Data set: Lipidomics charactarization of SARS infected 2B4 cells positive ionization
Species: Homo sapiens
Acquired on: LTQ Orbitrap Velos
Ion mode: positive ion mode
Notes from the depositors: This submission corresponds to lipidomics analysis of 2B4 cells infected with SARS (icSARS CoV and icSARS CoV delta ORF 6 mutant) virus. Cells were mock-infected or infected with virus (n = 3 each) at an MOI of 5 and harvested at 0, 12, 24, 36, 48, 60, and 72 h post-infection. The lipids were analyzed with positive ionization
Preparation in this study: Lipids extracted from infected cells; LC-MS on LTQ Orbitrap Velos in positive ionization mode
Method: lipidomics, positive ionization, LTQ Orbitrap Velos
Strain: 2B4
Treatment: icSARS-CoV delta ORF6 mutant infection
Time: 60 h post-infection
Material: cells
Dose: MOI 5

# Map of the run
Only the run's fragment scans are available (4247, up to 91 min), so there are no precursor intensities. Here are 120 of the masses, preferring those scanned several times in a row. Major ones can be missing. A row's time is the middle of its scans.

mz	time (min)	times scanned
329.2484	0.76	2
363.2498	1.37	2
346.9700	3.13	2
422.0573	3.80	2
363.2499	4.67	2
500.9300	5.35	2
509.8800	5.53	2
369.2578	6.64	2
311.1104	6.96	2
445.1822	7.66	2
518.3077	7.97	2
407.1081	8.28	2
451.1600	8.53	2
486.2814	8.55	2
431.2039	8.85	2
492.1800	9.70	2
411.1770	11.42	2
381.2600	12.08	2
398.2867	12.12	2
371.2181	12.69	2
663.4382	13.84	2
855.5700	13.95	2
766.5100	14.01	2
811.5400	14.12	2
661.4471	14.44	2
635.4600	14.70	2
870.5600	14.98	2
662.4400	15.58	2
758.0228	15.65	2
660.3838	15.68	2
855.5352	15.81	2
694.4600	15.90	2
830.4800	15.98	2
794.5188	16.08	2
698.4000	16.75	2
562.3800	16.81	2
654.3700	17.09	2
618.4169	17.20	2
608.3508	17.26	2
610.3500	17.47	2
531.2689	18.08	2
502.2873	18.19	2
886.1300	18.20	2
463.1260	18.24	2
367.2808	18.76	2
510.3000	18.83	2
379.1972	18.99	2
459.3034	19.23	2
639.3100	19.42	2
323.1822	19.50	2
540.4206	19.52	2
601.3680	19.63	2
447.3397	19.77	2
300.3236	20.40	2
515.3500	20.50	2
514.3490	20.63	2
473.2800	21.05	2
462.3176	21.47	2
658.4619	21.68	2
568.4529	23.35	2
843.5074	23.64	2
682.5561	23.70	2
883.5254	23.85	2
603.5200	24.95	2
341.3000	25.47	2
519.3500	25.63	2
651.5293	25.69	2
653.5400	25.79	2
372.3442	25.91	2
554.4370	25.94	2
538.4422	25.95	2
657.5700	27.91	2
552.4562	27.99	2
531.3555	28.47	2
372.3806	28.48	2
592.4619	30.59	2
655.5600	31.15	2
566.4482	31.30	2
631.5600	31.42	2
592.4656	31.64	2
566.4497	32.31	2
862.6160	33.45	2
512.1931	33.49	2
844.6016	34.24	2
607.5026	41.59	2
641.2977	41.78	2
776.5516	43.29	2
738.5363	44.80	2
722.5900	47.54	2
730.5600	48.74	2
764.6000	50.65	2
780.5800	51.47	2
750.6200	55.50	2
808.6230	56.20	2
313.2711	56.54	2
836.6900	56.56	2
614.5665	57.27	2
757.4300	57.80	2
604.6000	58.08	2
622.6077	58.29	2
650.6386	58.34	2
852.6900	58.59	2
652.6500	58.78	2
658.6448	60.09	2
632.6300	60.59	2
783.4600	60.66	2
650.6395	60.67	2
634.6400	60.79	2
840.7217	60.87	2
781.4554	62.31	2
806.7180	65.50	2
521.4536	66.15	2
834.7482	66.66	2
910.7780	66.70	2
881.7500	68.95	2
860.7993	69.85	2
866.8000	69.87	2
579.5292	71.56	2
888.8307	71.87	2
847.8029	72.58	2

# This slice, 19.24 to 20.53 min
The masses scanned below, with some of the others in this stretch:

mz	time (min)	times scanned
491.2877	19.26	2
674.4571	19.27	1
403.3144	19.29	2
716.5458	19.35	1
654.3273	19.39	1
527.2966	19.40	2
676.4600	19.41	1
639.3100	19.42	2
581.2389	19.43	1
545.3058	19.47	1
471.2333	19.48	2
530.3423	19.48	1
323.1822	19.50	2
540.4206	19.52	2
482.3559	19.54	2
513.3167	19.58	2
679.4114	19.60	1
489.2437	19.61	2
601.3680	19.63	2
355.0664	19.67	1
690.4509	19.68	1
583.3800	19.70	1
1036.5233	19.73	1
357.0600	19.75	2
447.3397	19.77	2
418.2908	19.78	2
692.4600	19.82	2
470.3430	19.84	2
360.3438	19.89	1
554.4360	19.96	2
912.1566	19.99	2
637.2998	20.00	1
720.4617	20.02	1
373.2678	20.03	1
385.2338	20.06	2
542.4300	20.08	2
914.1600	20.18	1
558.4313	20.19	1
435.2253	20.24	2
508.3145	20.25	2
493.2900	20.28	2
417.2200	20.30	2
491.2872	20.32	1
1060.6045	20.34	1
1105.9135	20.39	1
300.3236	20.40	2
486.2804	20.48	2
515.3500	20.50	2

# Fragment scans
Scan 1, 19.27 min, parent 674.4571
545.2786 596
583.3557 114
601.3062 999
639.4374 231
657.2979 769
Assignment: Ion formula probably C39H64NO8+. A better scan would help confirm this. Some main peaks are unassigned, so the spectrum may be mixed.

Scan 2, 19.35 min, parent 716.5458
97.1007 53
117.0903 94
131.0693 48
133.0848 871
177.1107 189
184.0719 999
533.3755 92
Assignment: Small ions: 133.0848 C6H13O3+, 117.0903 C6H13O2+, 97.1007 C7H13+. Possible markers: 133.0848 (polyethylene glycol unit). Formula: undetermined. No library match.

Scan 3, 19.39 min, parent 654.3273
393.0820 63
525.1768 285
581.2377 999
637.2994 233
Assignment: Ion formula probably C33H54NO8P2+.
Ranked candidates for C33H50O8P2 [M+NH4]+:
CC(C)(C)c1ccc(OP2(=O)OCC3(CO2)COP(=O)(Oc2ccc(C(C)(C)C)cc2C(C)(C)C)OC3)c(C(C)(C)C)c1 (33%)
none of these (67%)
Fragment ions:
m/z 393.0820 C15H23O8P2+
m/z 525.1768 C25H35O8P2+
m/z 581.2377 C29H43O8P2+
m/z 637.2994 C33H51O8P2+

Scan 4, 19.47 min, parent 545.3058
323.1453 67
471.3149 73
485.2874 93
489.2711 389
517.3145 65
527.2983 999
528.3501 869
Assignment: Ion formula probably C31H45O8+. Another ion of the same compound would help confirm this. Some main peaks are unassigned, so the spectrum may be mixed.

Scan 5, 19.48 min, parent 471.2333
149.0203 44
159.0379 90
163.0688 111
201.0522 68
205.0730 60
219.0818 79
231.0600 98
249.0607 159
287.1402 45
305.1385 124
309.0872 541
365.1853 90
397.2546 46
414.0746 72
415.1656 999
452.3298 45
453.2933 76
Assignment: Ion formula C27H35O7+; adduct and structure open. A better scan would help confirm this. Some main peaks are unassigned, so the spectrum may be mixed.

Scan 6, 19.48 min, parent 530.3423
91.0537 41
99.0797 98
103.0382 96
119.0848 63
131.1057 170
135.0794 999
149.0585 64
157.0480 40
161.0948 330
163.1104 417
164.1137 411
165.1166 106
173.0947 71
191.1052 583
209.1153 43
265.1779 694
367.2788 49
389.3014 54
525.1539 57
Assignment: Small ions: 163.1104 C11H15O+, 135.0794 C9H11O+, 131.1057 C7H15O2+, 119.0848 C9H11+, 103.0382 C4H7O3+, 99.0797 C6H11O+. Formula: undetermined. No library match.

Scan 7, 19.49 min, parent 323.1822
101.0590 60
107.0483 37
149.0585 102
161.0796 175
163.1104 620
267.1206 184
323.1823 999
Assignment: Ion formula probably C18H27O5+.
Ranked candidates for C18H26O5 [M+H]+:
CC(C)(C)c1cc(CCC(=O)OCC2(CO)COC2)ccc1O (in silico) (14%)
none of these (86%)
Fragment ions:
m/z 101.0590 C5H9O2+
m/z 107.0483 C7H7O+
m/z 149.0585 C9H9O2+
m/z 161.0796 C7H13O4+
m/z 163.1104 C11H15O+
m/z 267.1206 C14H19O5+
m/z 323.1823 C18H27O5+ precursor

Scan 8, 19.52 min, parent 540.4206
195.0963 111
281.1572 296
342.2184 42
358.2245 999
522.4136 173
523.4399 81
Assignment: Ion formula probably C31H58NO6+. A better scan would help confirm this.

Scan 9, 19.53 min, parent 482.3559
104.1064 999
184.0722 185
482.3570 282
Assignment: Likely the lipid LPC O-16:0 (C24H52NO6P, [M+H]+).
Fragment ions:
m/z 104.1064 C5H14NO+
m/z 184.0722 C5H15NO4P+
m/z 482.3570 C24H53NO6P+ precursor

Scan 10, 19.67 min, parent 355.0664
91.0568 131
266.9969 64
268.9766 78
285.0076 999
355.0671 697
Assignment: Likely siloxane background ion.

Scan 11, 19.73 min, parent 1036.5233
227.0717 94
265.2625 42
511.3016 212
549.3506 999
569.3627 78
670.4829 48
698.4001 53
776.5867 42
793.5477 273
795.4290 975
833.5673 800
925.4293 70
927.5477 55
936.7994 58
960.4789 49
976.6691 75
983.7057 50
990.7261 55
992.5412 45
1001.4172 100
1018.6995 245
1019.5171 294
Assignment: Ion formula probably C49H82NO22+. A better scan would help confirm this.
Fragment ions:
m/z 511.3016 C31H43O6+
m/z 670.4829 C37H68NO9+
m/z 795.4290 C38H67O17+
m/z 1019.5171 C49H81NO21+•

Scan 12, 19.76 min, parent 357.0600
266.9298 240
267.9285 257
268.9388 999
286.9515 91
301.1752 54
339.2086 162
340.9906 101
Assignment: Likely inorganic or metal-containing ion. A better scan would help confirm this.

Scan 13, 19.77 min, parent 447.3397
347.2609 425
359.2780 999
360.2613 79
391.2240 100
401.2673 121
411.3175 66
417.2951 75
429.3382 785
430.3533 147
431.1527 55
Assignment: Ion formula probably C26H48NaO4+. A better scan would help confirm this. Some main peaks are unassigned, so the spectrum may be mixed.

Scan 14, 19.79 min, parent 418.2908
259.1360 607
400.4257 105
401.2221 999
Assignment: Ion formula probably C25H40NO4+. A better scan would help confirm this. Some main peaks are unassigned, so the spectrum may be mixed.

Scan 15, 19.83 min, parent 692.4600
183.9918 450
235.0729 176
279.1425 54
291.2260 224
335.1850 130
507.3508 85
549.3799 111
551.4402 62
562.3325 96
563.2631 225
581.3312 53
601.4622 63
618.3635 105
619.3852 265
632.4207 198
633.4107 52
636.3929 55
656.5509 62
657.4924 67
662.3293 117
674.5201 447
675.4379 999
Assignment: Ion formula probably C41H62N3O6+. A better scan would help confirm this.

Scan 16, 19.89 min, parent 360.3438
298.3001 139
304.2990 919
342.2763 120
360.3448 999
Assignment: Ion formula C21H46NO3+; adduct and structure open. A better scan would help confirm this.

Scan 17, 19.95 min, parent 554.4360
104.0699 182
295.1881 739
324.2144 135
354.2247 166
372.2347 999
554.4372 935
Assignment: Ion formula probably C32H60NO6+. A better scan would help confirm this.
Fragment ions:
m/z 104.0699 C4H10NO2+
m/z 295.1881 C17H27O4+
m/z 324.2144 C18H30NO4+
m/z 354.2247 C19H32NO5+
m/z 372.2347 C19H34NO6+
m/z 554.4372 C32H60NO6+ precursor

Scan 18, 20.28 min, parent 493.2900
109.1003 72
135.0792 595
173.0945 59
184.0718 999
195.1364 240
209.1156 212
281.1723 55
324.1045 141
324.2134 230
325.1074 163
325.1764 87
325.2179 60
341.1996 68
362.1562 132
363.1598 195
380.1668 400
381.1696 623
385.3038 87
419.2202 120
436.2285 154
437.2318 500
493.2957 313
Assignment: Small ions: 135.0792 C9H11O+, 109.1003 C8H13+. Formula: undetermined. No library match.

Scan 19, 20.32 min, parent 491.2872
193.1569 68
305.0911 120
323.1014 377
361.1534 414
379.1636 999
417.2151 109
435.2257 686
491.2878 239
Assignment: C28H44O5P+; most likely C28H43O5P as [M+H]+. No structure assigned.
Fragment ions:
m/z 193.1569 C13H21O+
m/z 305.0911 C16H18O4P+
m/z 323.1014 C16H20O5P+
m/z 361.1534 C20H26O4P+
m/z 379.1636 C20H28O5P+
m/z 417.2151 C24H34O4P+
m/z 435.2257 C24H36O5P+
m/z 491.2878 C28H44O5P+ precursor

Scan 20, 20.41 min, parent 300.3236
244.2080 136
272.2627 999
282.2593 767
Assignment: Ion formula C19H42NO+; adduct and structure open. A better scan would help confirm this. Some main peaks are unassigned, so the spectrum may be mixed.

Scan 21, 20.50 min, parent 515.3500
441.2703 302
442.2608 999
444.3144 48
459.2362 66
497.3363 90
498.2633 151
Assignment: Tentatively CC(C)(C)OC(=O)CCOCCOCCOCCOCCOCCOCCOCCOCCN (C23H47NO10, [M+NH4]+).
Fragment ions:
m/z 442.2608 C19H40NO10+

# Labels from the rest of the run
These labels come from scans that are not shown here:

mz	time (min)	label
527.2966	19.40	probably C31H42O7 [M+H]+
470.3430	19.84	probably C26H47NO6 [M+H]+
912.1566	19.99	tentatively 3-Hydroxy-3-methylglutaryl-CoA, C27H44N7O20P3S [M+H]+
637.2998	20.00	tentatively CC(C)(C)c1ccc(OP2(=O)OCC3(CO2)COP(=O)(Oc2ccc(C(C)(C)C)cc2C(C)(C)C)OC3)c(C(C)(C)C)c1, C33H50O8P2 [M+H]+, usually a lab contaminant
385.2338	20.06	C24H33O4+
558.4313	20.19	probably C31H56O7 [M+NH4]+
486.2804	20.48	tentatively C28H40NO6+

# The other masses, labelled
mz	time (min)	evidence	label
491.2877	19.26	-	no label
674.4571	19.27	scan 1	tentatively C39H64NO8+ (the spectrum may be mixed)
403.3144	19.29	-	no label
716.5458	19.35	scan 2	no label
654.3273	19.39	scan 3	tentatively C33H54NO8P2+
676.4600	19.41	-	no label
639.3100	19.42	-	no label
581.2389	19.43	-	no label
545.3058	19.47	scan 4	tentatively C31H45O8+ (the spectrum may be mixed)
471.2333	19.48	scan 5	probably C27H35O7+ (the spectrum may be mixed)
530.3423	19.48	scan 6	no label
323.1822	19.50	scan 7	tentatively C18H27O5+
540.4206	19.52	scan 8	tentatively C31H58NO6+
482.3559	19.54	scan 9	likely LPC O-16:0, C24H52NO6P [M+H]+
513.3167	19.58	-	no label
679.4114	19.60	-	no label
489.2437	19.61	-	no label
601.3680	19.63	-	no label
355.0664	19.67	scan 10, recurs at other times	probably a siloxane background ion (perhaps background, or a peak's tail)
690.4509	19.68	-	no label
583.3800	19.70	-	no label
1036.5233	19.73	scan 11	tentatively C49H82NO22+
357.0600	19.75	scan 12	probably an inorganic or metal-containing ion
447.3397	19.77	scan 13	tentatively C26H48NaO4+ (the spectrum may be mixed)
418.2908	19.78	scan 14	tentatively C25H40NO4+ (the spectrum may be mixed)
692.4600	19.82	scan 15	tentatively C41H62N3O6+
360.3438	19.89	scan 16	probably C21H46NO3+
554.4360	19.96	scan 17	tentatively C32H60NO6+
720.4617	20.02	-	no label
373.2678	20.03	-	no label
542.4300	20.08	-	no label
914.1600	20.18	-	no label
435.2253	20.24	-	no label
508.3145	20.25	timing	probably [M+NH4]+ of the molecule that gives 491.2872 (C28H43O5P)
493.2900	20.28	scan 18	no label
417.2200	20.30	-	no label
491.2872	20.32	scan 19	probably C28H43O5P [M+H]+
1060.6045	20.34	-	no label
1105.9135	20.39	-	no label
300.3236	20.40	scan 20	probably C19H42NO+ (the spectrum may be mixed)
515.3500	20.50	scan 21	tentatively CC(C)(C)OC(=O)CCOCCOCCOCCOCCOCCOCCOCCOCCN, C23H47NO10 [M+NH4]+, usually a lab contaminant

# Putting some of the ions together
- At 20.32 min, 2 masses probably come from one molecule, C28H43O5P: 491.2872 [M+H]+ and 508.3145 [M+NH4]+.